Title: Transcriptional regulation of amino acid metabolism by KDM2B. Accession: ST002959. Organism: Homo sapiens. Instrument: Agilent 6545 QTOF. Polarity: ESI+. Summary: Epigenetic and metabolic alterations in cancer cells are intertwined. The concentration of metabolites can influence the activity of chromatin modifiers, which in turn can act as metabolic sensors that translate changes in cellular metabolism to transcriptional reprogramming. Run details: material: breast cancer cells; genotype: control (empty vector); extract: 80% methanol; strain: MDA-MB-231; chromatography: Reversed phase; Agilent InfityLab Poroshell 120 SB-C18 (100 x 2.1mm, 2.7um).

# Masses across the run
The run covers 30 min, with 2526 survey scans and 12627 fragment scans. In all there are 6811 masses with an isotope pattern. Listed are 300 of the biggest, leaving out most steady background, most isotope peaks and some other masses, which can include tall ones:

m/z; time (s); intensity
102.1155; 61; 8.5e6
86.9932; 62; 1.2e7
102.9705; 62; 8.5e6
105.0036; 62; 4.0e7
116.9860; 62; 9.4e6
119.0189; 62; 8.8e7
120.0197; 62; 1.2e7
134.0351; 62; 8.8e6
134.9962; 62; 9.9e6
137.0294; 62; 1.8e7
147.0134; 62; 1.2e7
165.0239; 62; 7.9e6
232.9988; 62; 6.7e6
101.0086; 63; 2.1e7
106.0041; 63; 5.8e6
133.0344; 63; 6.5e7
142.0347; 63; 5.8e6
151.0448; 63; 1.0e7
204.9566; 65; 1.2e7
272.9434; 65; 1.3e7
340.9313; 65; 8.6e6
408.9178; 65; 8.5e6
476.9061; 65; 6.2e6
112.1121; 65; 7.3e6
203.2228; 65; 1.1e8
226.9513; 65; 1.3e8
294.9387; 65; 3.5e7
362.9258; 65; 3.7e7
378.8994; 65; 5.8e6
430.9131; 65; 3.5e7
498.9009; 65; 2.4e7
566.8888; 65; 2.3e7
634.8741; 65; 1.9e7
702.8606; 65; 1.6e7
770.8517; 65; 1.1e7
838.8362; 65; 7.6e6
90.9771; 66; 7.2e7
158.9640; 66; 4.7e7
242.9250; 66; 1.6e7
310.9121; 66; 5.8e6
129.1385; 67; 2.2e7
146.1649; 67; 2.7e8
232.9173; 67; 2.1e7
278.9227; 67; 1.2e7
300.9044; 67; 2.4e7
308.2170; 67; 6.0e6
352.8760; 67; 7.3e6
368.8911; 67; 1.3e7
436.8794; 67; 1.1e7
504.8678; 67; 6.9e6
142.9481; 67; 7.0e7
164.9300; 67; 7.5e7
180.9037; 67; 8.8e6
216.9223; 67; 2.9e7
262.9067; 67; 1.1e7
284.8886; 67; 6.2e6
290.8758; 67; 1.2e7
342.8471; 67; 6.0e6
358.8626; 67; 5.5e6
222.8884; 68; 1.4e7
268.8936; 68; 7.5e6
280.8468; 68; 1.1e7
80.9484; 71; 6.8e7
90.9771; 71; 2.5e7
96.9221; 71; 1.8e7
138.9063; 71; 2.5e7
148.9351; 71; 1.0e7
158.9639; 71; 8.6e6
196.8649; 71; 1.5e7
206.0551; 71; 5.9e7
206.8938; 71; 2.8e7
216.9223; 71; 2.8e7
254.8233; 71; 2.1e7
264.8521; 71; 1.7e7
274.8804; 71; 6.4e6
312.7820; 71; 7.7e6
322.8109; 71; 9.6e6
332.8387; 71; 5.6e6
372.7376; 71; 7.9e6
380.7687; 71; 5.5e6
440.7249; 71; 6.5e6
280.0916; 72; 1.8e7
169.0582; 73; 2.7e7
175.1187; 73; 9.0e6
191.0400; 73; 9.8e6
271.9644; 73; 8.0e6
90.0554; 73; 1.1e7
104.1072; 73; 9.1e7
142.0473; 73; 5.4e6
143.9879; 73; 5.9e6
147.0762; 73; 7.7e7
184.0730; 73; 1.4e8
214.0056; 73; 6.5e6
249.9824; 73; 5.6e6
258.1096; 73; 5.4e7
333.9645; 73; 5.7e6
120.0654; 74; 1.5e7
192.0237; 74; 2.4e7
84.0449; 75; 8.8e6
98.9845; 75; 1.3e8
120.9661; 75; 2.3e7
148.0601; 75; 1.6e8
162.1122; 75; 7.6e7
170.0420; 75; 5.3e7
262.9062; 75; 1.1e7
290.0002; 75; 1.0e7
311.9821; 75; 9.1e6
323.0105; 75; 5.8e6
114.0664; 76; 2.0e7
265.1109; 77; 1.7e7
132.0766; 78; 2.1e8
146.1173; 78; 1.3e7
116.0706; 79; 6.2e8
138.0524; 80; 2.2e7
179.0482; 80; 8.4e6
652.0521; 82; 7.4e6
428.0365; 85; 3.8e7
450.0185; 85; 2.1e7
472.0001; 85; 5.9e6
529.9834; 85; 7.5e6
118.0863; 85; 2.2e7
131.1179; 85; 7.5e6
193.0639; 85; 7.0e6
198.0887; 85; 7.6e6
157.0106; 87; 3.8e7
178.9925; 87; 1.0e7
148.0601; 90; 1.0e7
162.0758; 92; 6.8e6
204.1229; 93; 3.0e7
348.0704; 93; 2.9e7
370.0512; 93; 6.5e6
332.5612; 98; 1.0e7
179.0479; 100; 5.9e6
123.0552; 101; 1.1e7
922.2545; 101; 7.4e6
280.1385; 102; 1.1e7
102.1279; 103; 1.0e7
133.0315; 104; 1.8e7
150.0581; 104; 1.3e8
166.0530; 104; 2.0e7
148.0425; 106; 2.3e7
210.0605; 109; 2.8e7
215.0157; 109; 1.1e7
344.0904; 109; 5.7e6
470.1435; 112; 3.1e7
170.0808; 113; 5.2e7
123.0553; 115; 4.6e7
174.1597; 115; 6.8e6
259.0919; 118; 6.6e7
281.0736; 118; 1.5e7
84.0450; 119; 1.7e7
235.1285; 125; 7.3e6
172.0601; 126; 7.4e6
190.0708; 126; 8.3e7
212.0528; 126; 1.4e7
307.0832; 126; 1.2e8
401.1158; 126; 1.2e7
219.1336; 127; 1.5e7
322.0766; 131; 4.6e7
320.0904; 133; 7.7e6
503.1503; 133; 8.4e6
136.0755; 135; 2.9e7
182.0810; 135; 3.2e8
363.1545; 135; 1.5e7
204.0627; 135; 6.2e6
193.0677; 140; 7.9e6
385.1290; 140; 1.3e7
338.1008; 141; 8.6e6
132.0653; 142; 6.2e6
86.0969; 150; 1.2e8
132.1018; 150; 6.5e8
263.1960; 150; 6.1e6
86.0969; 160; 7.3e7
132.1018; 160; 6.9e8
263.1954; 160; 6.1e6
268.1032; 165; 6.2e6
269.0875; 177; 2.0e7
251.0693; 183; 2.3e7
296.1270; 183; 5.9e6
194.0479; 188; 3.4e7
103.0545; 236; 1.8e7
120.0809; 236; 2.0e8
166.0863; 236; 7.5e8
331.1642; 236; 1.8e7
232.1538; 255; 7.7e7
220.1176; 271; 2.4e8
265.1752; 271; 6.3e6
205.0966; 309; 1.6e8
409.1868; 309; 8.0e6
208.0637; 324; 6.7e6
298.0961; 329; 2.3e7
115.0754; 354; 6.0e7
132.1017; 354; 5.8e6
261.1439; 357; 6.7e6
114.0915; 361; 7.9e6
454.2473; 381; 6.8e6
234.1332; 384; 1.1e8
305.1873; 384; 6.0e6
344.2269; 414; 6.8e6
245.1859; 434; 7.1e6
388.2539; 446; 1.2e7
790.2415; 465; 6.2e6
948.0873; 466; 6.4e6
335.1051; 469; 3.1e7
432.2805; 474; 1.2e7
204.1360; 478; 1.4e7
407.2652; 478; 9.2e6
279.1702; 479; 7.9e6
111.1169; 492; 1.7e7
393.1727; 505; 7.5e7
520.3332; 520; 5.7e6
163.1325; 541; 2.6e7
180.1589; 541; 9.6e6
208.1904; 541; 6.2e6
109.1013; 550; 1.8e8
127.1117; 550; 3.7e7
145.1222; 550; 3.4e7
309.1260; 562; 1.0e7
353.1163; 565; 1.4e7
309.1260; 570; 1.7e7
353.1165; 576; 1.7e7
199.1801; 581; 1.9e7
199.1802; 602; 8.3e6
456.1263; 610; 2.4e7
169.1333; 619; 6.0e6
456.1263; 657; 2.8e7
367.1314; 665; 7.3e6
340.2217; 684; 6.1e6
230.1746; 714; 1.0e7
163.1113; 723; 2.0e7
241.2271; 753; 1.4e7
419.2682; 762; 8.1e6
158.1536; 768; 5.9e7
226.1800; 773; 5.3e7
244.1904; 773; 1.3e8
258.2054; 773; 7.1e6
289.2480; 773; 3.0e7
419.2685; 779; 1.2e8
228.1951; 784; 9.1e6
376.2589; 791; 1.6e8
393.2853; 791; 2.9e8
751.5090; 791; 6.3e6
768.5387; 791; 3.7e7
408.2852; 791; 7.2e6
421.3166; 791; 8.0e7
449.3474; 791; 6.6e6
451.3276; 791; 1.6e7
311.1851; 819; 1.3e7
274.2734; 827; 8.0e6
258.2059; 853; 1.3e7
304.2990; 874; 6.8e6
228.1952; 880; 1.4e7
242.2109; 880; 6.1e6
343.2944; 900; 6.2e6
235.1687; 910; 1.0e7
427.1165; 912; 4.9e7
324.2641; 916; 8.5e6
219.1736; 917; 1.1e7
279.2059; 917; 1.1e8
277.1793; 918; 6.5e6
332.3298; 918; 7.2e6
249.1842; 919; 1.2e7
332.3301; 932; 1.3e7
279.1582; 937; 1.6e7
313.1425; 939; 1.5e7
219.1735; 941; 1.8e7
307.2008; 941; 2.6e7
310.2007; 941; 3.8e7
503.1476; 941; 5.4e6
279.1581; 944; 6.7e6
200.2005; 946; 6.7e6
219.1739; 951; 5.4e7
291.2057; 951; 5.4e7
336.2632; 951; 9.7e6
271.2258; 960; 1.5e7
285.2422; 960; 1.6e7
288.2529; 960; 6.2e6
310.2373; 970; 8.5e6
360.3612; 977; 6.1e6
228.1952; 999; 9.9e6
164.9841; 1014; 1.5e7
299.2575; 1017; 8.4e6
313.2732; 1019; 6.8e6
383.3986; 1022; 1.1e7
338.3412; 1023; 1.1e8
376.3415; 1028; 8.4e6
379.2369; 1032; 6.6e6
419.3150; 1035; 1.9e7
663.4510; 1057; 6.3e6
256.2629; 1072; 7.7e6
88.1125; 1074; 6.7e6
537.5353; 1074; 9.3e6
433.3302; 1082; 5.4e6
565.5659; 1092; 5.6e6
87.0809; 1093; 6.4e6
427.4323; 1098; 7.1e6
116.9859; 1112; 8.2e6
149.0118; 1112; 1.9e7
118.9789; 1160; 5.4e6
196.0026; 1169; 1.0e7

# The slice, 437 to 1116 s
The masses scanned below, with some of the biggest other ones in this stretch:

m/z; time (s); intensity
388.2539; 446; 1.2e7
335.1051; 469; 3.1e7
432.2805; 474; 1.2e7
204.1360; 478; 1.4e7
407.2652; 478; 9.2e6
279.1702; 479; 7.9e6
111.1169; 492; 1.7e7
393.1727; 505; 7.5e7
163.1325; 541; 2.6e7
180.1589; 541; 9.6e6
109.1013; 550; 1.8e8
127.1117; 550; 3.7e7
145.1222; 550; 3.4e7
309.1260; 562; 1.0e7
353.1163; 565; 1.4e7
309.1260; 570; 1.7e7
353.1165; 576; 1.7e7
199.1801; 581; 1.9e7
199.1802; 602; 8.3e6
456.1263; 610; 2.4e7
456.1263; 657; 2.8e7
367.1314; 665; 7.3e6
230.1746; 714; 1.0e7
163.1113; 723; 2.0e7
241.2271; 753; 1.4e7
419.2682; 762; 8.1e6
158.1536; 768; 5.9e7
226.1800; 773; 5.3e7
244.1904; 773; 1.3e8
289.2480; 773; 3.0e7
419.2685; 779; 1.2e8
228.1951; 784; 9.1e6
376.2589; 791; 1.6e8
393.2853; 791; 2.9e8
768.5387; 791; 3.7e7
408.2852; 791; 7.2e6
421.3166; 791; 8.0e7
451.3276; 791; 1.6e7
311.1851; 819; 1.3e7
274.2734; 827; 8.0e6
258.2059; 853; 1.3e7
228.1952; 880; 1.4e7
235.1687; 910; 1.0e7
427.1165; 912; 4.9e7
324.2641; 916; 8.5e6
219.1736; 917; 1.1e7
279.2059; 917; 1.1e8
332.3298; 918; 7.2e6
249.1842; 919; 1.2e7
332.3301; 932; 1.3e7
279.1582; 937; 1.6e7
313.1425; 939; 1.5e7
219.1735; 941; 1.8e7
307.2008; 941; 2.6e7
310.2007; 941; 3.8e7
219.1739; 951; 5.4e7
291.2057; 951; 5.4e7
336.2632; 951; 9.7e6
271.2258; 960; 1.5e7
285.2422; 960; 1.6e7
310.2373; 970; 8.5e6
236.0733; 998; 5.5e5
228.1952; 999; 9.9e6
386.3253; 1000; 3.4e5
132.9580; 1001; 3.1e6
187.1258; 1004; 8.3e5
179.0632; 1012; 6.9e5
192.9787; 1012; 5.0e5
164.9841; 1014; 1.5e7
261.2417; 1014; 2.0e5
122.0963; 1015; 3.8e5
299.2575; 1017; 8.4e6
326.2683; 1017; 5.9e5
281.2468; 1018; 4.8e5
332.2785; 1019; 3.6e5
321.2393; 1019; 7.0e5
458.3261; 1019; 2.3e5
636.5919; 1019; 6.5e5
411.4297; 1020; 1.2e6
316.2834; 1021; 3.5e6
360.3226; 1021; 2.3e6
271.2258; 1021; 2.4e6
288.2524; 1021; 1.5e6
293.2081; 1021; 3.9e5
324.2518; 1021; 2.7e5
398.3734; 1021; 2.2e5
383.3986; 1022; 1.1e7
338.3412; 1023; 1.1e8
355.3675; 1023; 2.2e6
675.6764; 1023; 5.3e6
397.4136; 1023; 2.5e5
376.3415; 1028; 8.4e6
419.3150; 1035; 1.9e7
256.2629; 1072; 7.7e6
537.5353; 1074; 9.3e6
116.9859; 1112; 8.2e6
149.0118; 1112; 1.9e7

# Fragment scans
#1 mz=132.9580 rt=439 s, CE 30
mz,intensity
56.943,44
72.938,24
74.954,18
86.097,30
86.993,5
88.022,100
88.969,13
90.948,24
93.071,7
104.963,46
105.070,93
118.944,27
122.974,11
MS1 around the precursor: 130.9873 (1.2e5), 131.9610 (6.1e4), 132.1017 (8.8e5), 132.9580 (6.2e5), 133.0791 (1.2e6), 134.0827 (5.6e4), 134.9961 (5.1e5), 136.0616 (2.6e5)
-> Reads as inorganic or metal-containing ion. Confidence 0.80. The spectrum may be mixed.

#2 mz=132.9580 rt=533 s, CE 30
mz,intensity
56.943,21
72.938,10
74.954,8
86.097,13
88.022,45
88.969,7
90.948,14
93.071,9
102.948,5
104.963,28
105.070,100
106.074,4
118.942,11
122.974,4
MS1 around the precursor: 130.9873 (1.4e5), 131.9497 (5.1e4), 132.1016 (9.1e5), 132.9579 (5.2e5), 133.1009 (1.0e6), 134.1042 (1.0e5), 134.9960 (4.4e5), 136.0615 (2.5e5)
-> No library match. Formula: undetermined. The spectrum may be mixed.

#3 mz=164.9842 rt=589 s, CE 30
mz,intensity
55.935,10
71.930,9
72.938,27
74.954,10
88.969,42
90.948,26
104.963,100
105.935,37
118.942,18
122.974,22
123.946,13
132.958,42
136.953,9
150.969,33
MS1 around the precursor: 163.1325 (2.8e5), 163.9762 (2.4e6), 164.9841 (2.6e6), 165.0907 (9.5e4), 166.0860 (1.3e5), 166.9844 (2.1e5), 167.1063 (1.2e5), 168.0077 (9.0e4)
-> Reads as inorganic or metal-containing ion. Confidence 0.80.

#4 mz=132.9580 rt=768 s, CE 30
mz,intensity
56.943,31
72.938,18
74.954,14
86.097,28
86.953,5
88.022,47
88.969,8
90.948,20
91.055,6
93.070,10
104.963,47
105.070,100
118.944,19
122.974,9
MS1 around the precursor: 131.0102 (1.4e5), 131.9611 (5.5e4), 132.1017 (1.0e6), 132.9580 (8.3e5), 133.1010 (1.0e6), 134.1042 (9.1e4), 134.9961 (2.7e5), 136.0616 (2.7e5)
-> Reads as inorganic or metal-containing ion. This scan alone may not settle the call. Confidence 0.78. The spectrum may be mixed.

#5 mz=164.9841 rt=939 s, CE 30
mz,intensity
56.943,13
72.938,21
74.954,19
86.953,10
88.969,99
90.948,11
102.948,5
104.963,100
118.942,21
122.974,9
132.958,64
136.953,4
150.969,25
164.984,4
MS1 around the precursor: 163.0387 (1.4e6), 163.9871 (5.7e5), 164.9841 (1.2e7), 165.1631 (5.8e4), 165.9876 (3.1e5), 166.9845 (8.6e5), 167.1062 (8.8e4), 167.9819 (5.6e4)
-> Reads as inorganic or metal-containing ion. Confidence 0.80.

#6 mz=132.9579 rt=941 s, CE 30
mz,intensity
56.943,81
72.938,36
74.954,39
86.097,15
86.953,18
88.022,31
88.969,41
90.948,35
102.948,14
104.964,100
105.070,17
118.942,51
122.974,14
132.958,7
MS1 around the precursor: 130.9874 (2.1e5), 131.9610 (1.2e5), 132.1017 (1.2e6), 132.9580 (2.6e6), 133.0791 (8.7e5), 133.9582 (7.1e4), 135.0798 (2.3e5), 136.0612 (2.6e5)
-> Reads as inorganic or metal-containing ion. Confidence 0.80.

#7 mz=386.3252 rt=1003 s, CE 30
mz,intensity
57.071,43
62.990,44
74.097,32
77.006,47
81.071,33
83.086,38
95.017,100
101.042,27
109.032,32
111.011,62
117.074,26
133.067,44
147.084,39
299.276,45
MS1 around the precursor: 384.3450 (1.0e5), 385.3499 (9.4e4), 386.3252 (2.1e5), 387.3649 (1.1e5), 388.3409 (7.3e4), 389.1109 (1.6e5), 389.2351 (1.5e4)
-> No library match. Formula: undetermined. Low-mass fragments fit 83.086 C6H11+, 81.071 C6H9+, 74.097 C4H12N+.

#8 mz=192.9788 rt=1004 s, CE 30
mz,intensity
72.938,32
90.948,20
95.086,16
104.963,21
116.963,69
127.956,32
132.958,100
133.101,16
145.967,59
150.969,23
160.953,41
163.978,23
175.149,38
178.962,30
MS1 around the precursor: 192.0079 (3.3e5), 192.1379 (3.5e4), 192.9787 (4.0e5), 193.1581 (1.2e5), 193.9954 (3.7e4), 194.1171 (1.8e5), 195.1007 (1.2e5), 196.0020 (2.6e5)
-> Reads as inorganic or metal-containing ion. Confidence 0.80.

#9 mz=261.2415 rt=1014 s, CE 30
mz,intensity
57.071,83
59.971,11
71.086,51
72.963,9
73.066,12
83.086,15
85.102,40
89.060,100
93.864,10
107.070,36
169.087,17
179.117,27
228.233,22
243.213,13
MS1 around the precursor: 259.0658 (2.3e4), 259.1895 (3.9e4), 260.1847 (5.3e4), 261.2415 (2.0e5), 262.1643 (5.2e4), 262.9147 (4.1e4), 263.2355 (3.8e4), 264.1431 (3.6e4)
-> Likely 2-(2-undecoxyethoxy)ethanol, CCCCCCCCCCCOCCOCCO or a close isomer (C15H32O3, [M+H]+). Confidence 0.71. Class: Organooxygen compounds.
Peak assignments:
- 57.071 = C4H9+
- 71.086 = C5H11+
- 73.066 = C4H9O+
- 83.086 = C6H11+
- 85.102 = C6H13+
- 107.070 = C4H11O3+

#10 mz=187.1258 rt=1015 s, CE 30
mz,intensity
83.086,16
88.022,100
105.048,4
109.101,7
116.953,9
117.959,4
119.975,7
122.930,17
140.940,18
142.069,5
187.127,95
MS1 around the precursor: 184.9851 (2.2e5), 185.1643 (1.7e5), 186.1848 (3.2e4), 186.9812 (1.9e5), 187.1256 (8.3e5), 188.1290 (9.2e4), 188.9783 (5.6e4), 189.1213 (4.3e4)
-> [M+H]+ of C9H18N2S; best candidate, uncertain: 3-cyclohexyl-1,1-dimethylthiourea, CN(C)C(=S)NC1CCCCC1. Confidence 0.62.
Peak assignments:
- 83.086 = C6H11+
- 88.022 = C3H6NS+
- 105.048 = C3H9N2S+
- 109.101 = C8H13+
- 142.069 = C7H12NS+
- 187.127 = C9H19N2S+ precursor
Chance of each structure for C9H18N2S [M+H]+:
- 3-cyclohexyl-1,1-dimethylthiourea, CN(C)C(=S)NC1CCCCC1 62%
- something else 38%

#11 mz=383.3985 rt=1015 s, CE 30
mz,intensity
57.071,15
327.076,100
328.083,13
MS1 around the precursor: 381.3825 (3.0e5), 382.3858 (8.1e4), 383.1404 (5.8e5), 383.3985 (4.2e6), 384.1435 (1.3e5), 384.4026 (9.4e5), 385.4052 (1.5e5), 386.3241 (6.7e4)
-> Best ion formula, uncertain: C24H51N2O+. This scan alone may not settle the call. Much of the strong signal is not assigned to this ion.

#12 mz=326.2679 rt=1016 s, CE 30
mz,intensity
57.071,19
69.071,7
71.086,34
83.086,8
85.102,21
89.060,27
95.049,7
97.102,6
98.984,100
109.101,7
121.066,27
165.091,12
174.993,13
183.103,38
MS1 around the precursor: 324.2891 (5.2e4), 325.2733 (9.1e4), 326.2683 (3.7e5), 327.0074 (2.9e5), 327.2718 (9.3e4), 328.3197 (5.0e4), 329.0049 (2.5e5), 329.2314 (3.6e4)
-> Ion C19H36NO3+, likely [M+NH4]+ of C19H32O3; structure open. Confidence 0.96.
Peak assignments:
- 57.071 = C4H9+
- 69.071 = C5H9+
- 71.086 = C5H11+
- 83.086 = C6H11+
- 85.102 = C6H13+
- 95.049 = C6H7O+
- 97.102 = C7H13+
- 109.101 = C8H13+
- 121.066 = C8H9O+
- 165.091 = C10H13O2+
- 183.103 = C10H15O3+

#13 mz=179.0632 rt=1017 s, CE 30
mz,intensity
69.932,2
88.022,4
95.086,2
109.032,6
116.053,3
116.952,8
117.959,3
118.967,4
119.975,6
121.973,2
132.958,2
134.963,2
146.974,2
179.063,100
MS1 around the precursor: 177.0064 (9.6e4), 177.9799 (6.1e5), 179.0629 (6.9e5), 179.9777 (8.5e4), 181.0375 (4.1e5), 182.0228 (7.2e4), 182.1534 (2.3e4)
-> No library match. Formula: undetermined.

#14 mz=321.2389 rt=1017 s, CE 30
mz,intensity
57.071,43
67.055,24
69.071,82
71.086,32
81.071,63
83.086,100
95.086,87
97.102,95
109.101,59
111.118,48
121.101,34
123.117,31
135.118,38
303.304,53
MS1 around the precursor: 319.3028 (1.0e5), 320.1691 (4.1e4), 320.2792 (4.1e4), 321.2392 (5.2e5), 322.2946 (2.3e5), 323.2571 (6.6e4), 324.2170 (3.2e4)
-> Best ion formula, uncertain: C18H34NaO3+. Confidence 0.50.
Peak assignments:
- 57.071 = C4H9+
- 67.055 = C5H7+
- 69.071 = C5H9+
- 71.086 = C5H11+
- 81.071 = C6H9+
- 83.086 = C6H11+
- 95.086 = C7H11+
- 97.102 = C7H13+
- 109.101 = C8H13+
- 111.118 = C8H15+
- 121.101 = C9H13+
- 123.117 = C9H15+
- 135.118 = C10H15+

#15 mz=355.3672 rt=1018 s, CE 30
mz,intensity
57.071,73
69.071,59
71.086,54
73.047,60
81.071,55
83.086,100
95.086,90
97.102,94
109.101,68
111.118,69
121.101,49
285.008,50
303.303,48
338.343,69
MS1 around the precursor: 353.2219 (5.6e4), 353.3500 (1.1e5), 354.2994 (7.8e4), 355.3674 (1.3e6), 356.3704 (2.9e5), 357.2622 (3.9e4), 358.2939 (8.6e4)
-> A weak lead: FA 22:1 amide, C22H43NO, [M+NH4]+. Confidence 0.59.
Peak assignments:
- 57.071 = C4H9+
- 69.071 = C5H9+
- 71.086 = C5H11+
- 81.071 = C6H9+
- 83.086 = C6H11+
- 95.086 = C7H11+
- 97.102 = C7H13+
- 109.101 = C8H13+
- 111.118 = C8H15+
- 121.101 = C9H13+
- 338.343 = C22H44NO+

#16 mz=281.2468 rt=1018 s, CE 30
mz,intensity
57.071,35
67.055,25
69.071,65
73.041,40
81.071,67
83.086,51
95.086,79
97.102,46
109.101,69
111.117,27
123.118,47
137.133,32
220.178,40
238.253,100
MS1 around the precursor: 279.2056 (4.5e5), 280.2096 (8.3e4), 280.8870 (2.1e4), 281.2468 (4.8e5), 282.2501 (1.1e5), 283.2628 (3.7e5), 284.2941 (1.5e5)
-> Ion formula C18H33O2+; adduct and structure open. Confidence 1.00.
Peak assignments:
- 57.071 = C4H9+
- 67.055 = C5H7+
- 69.071 = C5H9+
- 81.071 = C6H9+
- 83.086 = C6H11+
- 95.086 = C7H11+
- 97.102 = C7H13+
- 109.101 = C8H13+
- 111.117 = C8H15+
- 123.118 = C9H15+
- 137.133 = C10H17+

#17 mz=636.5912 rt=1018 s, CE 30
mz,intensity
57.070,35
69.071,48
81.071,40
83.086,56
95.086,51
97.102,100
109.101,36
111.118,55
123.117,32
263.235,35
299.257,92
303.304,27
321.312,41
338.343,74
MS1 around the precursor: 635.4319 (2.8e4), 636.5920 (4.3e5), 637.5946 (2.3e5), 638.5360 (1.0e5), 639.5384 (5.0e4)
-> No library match. Formula: undetermined. Low-mass fragments fit 123.117 C9H15+, 111.118 C8H15+, 109.101 C8H13+, 97.102 C7H13+, 95.086 C7H11+, 83.086 C6H11+, 57.070 C4H9+.

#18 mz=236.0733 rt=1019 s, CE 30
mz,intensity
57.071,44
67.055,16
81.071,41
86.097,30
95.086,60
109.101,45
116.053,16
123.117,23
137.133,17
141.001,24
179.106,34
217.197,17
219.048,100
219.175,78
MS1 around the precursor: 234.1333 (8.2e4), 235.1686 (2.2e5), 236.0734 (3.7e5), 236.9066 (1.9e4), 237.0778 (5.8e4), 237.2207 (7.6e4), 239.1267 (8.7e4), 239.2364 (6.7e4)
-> Best ion formula, uncertain: C12H14NO2S+. Confidence 0.78.
Peak assignments:
- 57.071 = C4H9+
- 67.055 = C5H7+
- 81.071 = C6H9+
- 95.086 = C7H11+
- 141.001 = C6H5O2S+
- 219.048 = C12H11O2S+
Chance of each structure for C12H10O2S [M+NH4]+:
- Diphenylsulfone, O=S(=O)(c1ccccc1)c1ccccc1 22%
- something else 78%

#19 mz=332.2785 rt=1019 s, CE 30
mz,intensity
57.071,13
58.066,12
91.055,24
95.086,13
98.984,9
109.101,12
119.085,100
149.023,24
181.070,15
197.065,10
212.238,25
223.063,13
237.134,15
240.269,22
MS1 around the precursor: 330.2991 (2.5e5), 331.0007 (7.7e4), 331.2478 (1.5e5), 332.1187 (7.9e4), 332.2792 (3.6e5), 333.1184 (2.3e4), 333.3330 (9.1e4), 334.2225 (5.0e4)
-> Best ion formula, uncertain: C18H38NO4+. The call may need more than this one scan. Confidence 0.82.
Peak assignments:
- 57.071 = C4H9+
- 91.055 = C7H7+
- 95.086 = C7H11+
- 109.101 = C8H13+
- 119.085 = C9H11+
- 212.238 = C14H30N+
- 240.269 = C16H34N+

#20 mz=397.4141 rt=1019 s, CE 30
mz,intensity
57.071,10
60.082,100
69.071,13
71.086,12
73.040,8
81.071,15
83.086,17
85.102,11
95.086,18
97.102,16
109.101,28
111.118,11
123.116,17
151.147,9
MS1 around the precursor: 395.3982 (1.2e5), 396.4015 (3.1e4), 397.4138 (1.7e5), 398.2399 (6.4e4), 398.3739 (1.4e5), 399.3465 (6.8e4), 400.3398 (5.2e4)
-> Ion formula C25H53N2O+; adduct and structure open. Confidence 0.96.
Peak assignments:
- 57.071 = C4H9+
- 60.082 = C3H10N+
- 69.071 = C5H9+
- 71.086 = C5H11+
- 73.040 = C2H5N2O+
- 81.071 = C6H9+
- 83.086 = C6H11+
- 85.102 = C6H13+
- 95.086 = C7H11+
- 97.102 = C7H13+
- 109.101 = C8H13+
- 111.118 = C8H15+
- 123.116 = C9H15+

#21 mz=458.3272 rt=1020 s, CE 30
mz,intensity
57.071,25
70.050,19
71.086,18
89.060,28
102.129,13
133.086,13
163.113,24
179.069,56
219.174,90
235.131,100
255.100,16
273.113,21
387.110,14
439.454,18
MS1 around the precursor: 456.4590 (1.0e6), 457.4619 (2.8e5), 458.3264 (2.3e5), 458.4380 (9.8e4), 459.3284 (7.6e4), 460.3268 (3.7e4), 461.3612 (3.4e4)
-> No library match. Formula: undetermined. Low-mass fragments fit 163.113 C11H15O+, 133.086 C6H13O3+, 102.129 C6H16N+, 89.060 C4H9O2+, 71.086 C5H11+.

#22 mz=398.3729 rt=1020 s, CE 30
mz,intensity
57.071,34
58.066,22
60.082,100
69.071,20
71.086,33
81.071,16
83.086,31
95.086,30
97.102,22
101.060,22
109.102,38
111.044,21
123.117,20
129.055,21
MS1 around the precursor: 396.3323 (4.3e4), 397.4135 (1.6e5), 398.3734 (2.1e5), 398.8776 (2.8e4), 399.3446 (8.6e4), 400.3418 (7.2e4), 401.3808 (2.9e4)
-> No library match. Formula: undetermined. Low-mass fragments fit 129.055 C6H9O3+, 111.044 C6H7O2+, 109.102 C8H13+, 101.060 C5H9O2+, 97.102 C7H13+, 95.086 C7H11+, 83.086 C6H11+, 81.071 C6H9+, 71.086 C5H11+, 69.071 C5H9+.

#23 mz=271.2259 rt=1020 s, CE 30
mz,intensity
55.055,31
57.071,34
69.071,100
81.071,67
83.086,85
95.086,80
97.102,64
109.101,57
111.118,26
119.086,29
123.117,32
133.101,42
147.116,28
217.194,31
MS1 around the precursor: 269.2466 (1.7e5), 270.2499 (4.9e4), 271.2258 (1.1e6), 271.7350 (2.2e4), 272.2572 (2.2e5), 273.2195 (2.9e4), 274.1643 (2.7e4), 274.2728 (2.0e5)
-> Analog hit: 12-Hydroxy lauric acid | O=C(O)CCCCCCCCCCCO | [M+H]+ | delta +54.0470 | +C4H6. Likely C16H30O3, observed as [M+H]+. The scaffold is a hypothesis.
Peak assignments:
- 55.055 = C4H7+
- 57.071 = C4H9+
- 69.071 = C5H9+
- 81.071 = C6H9+
- 83.086 = C6H11+
- 95.086 = C7H11+
- 97.102 = C7H13+
- 109.101 = C8H13+
- 111.118 = C8H15+
- 123.117 = C9H15+
- 133.101 = C10H13+

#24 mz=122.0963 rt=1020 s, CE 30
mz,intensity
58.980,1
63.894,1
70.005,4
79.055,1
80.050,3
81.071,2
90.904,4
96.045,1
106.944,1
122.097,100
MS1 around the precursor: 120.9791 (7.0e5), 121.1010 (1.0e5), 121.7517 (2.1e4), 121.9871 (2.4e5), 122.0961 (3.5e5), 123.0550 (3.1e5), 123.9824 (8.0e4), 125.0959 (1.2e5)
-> Ion formula C8H12N+; adduct and structure open.

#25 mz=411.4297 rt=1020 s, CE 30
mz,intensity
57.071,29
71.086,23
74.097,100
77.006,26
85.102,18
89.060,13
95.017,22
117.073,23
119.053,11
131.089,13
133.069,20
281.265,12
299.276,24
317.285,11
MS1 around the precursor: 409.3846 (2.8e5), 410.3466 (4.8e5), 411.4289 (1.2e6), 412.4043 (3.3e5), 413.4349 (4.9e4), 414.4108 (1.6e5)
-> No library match. Formula: undetermined. Low-mass fragments fit 89.060 C4H9O2+, 85.102 C6H13+, 74.097 C4H12N+, 71.086 C5H11+.

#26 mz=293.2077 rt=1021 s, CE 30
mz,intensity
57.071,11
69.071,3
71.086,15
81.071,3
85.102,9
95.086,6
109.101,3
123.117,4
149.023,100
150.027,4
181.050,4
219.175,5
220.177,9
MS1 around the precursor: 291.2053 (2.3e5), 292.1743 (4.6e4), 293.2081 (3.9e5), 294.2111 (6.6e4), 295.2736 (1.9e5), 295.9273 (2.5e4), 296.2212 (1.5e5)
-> Comes out with scan 23, and the two masses fit one molecule, C16H30O3, as [M+H]+ there and [M+Na]+ here. That would make the ion C16H30NaO3+.

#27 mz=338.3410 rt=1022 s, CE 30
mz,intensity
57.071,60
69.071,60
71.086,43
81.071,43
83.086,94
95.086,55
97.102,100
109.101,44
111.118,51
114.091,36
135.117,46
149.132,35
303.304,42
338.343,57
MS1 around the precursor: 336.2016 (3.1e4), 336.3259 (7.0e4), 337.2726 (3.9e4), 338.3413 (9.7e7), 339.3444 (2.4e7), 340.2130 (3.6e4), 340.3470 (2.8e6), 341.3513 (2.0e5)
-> Appears at about the same time as scan 15, and together they fit one molecule, C22H43NO, as [M+NH4]+ there and [M+H]+ here. That would make the ion C22H44NO+.
Peak assignments:
- 57.071 = C4H9+
- 69.071 = C5H9+
- 71.086 = C5H11+
- 81.071 = C6H9+
- 83.086 = C6H11+
- 95.086 = C7H11+
- 97.102 = C7H13+
- 109.101 = C8H13+
- 111.118 = C8H15+
- 114.091 = C6H12NO+
- 135.117 = C10H15+
- 338.343 = C22H44NO+ precursor

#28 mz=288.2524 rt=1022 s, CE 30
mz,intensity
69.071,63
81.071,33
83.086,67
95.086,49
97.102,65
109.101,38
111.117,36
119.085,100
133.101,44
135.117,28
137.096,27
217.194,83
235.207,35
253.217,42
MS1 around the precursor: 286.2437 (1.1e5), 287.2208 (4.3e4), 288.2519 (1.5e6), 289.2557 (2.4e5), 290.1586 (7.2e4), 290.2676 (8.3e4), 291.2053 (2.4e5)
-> Comes out with scan 23, and the two masses fit one molecule, C16H30O3, as [M+H]+ there and [M+NH4]+ here. So this ion is probably C16H34NO3+.
Peak assignments:
- 69.071 = C5H9+
- 81.071 = C6H9+
- 83.086 = C6H11+
- 95.086 = C7H11+
- 97.102 = C7H13+
- 109.101 = C8H13+
- 111.117 = C8H15+
- 119.085 = C9H11+
- 133.101 = C10H13+
- 135.117 = C10H15+
- 137.096 = C9H13O+
- 235.207 = C16H27O+
- 253.217 = C16H29O2+

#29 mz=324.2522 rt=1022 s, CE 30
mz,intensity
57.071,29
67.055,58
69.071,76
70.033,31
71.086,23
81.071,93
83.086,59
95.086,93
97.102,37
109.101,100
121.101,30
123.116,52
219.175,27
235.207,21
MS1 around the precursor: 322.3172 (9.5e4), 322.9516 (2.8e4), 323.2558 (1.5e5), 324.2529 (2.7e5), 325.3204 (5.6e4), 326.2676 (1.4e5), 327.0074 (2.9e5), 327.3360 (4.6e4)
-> Ion formula C19H34NO3+; adduct and structure open. Confidence 0.95.
Peak assignments:
- 57.071 = C4H9+
- 67.055 = C5H7+
- 69.071 = C5H9+
- 71.086 = C5H11+
- 81.071 = C6H9+
- 83.086 = C6H11+
- 95.086 = C7H11+
- 97.102 = C7H13+
- 109.101 = C8H13+
- 121.101 = C9H13+
- 123.116 = C9H15+
- 219.175 = C15H23O+
- 235.207 = C16H27O+

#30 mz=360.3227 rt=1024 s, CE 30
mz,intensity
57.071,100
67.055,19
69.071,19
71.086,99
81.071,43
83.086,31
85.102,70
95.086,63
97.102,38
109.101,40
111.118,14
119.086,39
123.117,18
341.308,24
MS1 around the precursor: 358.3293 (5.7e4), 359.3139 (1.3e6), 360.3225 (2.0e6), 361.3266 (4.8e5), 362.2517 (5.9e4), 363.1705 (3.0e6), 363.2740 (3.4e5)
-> Appears at about the same time as scan 15, and the two masses fit one molecule, C22H43NO, as [M+NH4]+ there and [M+Na]+ here. That would make the ion C22H43NNaO+.
Peak assignments:
- 57.071 = C4H9+
- 67.055 = C5H7+
- 69.071 = C5H9+
- 71.086 = C5H11+
- 81.071 = C6H9+
- 83.086 = C6H11+
- 85.102 = C6H13+
- 95.086 = C7H11+
- 97.102 = C7H13+
- 109.101 = C8H13+
- 111.118 = C8H15+
- 119.086 = C9H11+
- 123.117 = C9H15+

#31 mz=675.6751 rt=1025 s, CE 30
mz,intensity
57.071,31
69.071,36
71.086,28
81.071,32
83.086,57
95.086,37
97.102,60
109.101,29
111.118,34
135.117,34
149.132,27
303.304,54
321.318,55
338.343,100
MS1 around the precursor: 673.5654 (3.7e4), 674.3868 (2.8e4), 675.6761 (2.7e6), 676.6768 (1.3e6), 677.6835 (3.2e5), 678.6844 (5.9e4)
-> Comes out with scan 15, and the two masses fit one molecule, C22H43NO, as [M+NH4]+ there and [2M+H]+ here. The ion is then C44H87N2O2+.
Peak assignments:
- 57.071 = C4H9+
- 69.071 = C5H9+
- 71.086 = C5H11+
- 81.071 = C6H9+
- 83.086 = C6H11+
- 95.086 = C7H11+
- 97.102 = C7H13+
- 109.101 = C8H13+
- 111.118 = C8H15+
- 135.117 = C10H15+
- 338.343 = C22H44NO+

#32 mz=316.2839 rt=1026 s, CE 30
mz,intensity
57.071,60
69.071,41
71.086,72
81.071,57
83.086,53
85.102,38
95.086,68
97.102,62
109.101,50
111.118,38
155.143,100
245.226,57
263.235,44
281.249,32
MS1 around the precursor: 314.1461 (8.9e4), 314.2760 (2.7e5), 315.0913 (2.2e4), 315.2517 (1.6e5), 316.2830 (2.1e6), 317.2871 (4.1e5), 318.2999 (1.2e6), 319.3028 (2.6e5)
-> Ion C18H38NO3+, likely [M+NH4]+ of C18H34O3; structure open. Confidence 0.92.
Peak assignments:
- 57.071 = C4H9+
- 69.071 = C5H9+
- 71.086 = C5H11+
- 81.071 = C6H9+
- 83.086 = C6H11+
- 85.102 = C6H13+
- 95.086 = C7H11+
- 97.102 = C7H13+
- 109.101 = C8H13+
- 111.118 = C8H15+
- 155.143 = C10H19O+
- 281.249 = C18H33O2+

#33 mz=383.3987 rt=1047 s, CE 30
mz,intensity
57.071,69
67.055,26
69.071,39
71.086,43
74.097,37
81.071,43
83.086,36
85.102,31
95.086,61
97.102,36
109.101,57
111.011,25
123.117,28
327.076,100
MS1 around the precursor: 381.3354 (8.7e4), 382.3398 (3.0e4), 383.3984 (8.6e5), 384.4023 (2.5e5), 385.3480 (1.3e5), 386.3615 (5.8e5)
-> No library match. Formula: undetermined. Low-mass fragments fit 109.101 C8H13+, 97.102 C7H13+, 95.086 C7H11+, 85.102 C6H13+, 83.086 C6H11+, 81.071 C6H9+, 74.097 C4H12N+, 71.086 C5H11+, 69.071 C5H9+.

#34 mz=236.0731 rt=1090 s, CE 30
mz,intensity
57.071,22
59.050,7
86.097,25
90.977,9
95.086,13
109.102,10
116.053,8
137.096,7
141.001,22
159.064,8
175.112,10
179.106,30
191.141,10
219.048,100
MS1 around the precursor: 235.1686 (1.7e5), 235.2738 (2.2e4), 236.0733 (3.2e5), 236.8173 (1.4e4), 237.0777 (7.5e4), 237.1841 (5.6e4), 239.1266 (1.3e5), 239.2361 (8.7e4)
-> Tentatively Diphenylsulfone, O=S(=O)(c1ccccc1)c1ccccc1 or a related isomer (C12H10O2S, [M+NH4]+). Confidence 0.62.
Peak assignments:
- 57.071 = C4H9+
- 59.050 = C3H7O+
- 95.086 = C7H11+
- 137.096 = C9H13O+
- 141.001 = C6H5O2S+
- 219.048 = C12H11O2S+
Chance of each structure for C12H10O2S [M+NH4]+:
- Diphenylsulfone, O=S(=O)(c1ccccc1)c1ccccc1 31%
- something else 69%

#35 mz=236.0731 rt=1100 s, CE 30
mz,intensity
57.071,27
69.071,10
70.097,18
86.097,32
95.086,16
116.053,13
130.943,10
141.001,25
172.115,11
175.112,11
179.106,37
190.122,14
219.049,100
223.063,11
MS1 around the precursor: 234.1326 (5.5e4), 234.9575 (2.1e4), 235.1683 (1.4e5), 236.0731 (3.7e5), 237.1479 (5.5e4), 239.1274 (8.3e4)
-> Tentatively Diphenylsulfone, O=S(=O)(c1ccccc1)c1ccccc1 or a related isomer (C12H10O2S, [M+NH4]+). Confidence 0.61.
Peak assignments:
- 57.071 = C4H9+
- 69.071 = C5H9+
- 95.086 = C7H11+
- 141.001 = C6H5O2S+
- 219.049 = C12H11O2S+
Chance of each structure for C12H10O2S [M+NH4]+:
- Diphenylsulfone, O=S(=O)(c1ccccc1)c1ccccc1 31%
- something else 69%

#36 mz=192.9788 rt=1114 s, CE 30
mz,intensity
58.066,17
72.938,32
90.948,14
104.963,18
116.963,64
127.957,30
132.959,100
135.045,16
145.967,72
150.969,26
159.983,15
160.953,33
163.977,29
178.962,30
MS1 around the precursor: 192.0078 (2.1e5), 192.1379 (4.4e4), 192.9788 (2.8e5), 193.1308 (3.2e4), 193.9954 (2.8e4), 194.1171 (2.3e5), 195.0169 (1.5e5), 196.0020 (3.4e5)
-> Reads as inorganic or metal-containing ion. Confidence 0.80.

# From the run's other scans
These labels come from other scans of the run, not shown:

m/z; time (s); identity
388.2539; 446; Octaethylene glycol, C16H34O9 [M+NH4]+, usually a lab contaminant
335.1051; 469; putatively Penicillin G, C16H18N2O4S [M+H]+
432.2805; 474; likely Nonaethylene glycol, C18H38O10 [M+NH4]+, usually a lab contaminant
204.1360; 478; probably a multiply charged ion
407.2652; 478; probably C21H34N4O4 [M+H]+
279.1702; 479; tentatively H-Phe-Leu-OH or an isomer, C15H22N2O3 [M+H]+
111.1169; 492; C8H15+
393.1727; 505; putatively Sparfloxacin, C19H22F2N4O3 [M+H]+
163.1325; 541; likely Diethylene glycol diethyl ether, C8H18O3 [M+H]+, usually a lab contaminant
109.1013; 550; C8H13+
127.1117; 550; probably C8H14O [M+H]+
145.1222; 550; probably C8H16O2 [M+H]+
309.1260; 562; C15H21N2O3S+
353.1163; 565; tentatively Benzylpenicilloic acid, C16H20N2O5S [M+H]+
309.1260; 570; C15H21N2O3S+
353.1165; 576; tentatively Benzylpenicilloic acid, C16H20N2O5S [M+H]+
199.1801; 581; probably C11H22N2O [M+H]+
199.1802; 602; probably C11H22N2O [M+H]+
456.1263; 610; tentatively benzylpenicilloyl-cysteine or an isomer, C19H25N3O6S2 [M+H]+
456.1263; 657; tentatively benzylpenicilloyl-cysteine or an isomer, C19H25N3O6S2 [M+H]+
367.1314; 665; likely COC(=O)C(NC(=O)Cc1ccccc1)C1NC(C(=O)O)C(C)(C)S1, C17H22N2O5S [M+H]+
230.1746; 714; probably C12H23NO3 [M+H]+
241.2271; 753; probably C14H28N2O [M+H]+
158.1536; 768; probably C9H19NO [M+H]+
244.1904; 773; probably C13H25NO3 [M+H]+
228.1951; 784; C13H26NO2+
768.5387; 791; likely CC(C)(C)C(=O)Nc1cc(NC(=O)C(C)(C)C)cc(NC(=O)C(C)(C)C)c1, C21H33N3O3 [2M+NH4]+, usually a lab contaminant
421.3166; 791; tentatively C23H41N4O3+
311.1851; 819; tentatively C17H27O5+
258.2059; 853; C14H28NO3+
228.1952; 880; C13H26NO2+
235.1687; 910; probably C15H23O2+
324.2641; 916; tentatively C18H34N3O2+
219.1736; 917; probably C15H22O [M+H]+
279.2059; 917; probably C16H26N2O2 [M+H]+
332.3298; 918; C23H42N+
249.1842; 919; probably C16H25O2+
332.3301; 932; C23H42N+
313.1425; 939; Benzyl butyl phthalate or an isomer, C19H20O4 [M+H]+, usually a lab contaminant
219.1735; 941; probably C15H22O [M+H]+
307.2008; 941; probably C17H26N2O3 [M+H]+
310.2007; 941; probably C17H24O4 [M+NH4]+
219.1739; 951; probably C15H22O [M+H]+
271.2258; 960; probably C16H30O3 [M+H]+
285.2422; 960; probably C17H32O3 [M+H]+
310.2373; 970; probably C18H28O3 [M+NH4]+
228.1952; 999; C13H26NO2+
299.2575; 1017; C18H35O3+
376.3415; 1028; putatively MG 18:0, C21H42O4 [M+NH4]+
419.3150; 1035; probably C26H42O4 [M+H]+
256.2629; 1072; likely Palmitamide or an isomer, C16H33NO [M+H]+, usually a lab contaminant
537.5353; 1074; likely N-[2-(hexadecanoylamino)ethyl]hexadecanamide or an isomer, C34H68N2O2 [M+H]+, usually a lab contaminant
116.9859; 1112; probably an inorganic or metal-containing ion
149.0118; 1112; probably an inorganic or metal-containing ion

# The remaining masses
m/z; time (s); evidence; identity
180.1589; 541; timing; probably [M+NH4]+ of the molecule that gives 163.1325 (likely Diethylene glycol diethyl ether), usually a lab contaminant
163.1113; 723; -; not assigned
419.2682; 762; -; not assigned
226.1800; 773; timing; probably [M+H-H2O]+ of the molecule that gives 244.1904 (C13H25NO3)
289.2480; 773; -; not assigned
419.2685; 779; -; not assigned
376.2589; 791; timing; probably [M+H]+ of the molecule that gives 768.5387 (C21H33N3O3), usually a lab contaminant
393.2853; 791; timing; probably [M+NH4]+ of the molecule that gives 768.5387 (C21H33N3O3), usually a lab contaminant
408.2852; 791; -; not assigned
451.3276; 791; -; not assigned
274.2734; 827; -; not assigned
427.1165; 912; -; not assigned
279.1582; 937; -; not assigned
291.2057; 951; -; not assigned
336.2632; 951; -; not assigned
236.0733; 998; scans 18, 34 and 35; tentatively Diphenylsulfone or an isomer, C12H10O2S [M+NH4]+, usually a lab contaminant
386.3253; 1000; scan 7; not assigned
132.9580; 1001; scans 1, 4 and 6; probably an inorganic or metal-containing ion
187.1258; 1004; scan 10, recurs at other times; tentatively 3-cyclohexyl-1,1-dimethylthiourea, C9H18N2S [M+H]+ (perhaps background, or a peak's tail)
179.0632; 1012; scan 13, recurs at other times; not assigned (perhaps background, or a peak's tail)
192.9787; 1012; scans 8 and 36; probably an inorganic or metal-containing ion
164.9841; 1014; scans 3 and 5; probably an inorganic or metal-containing ion
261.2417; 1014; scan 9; likely 2-(2-undecoxyethoxy)ethanol or an isomer, C15H32O3 [M+H]+, usually a lab contaminant
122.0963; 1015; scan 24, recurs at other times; probably C8H12N+ (perhaps background, or a peak's tail)
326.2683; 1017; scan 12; probably C19H32O3 [M+NH4]+
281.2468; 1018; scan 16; C18H33O2+
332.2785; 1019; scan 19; tentatively C18H38NO4+
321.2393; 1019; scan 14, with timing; probably [M+Na]+ of the molecule that gives 316.2834 (C18H34O3)
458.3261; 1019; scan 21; not assigned
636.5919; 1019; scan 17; not assigned
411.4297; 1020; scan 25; not assigned
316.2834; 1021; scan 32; probably C18H34O3 [M+NH4]+
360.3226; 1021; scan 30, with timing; probably [M+Na]+ of the molecule that gives 355.3675 (tentatively FA 22:1 amide), usually a lab contaminant
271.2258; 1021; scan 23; probably C16H30O3 [M+H]+
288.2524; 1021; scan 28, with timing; probably [M+NH4]+ of the molecule that gives 271.2258 (C16H30O3)
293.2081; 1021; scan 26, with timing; probably [M+Na]+ of the molecule that gives 271.2258 (C16H30O3)
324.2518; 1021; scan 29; C19H34NO3+
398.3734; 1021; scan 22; not assigned
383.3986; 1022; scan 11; tentatively C24H51N2O+ (the spectrum may be mixed)
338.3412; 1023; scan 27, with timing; probably [M+H]+ of the molecule that gives 355.3675 (tentatively FA 22:1 amide), usually a lab contaminant
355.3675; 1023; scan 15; tentatively FA 22:1 amide, C22H43NO [M+NH4]+, usually a lab contaminant
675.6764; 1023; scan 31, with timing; probably [2M+H]+ of the molecule that gives 355.3675 (tentatively FA 22:1 amide), usually a lab contaminant
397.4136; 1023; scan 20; C25H53N2O+

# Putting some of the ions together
- At 541 s, 2 masses probably come from one molecule, likely Diethylene glycol diethyl ether (C8H18O3), usually a lab contaminant: 163.1325 [M+H]+ and 180.1589 [M+NH4]+.
- At 773 s, 2 masses probably come from one molecule, C13H25NO3: 244.1904 [M+H]+ and 226.1800 [M+H-H2O]+.
- At 791 s, 3 masses probably come from one molecule, likely CC(C)(C)C(=O)Nc1cc(NC(=O)C(C)(C)C)cc(NC(=O)C(C)(C)C)c1 (C21H33N3O3), usually a lab contaminant: 768.5387 [2M+NH4]+, 376.2589 [M+H]+ and 393.2853 [M+NH4]+.
- At 1021 s, 2 masses probably come from one molecule, C18H34O3: 316.2834 [M+NH4]+ and 321.2393 [M+Na]+.
- At 1021 s, 3 masses probably come from one molecule, C16H30O3: 271.2258 [M+H]+, 293.2081 [M+Na]+ and 288.2524 [M+NH4]+.
- At 1023 s, 4 masses probably come from one molecule, tentatively FA 22:1 amide (C22H43NO), usually a lab contaminant: 355.3675 [M+NH4]+, 338.3412 [M+H]+, 360.3226 [M+Na]+ and 675.6764 [2M+H]+.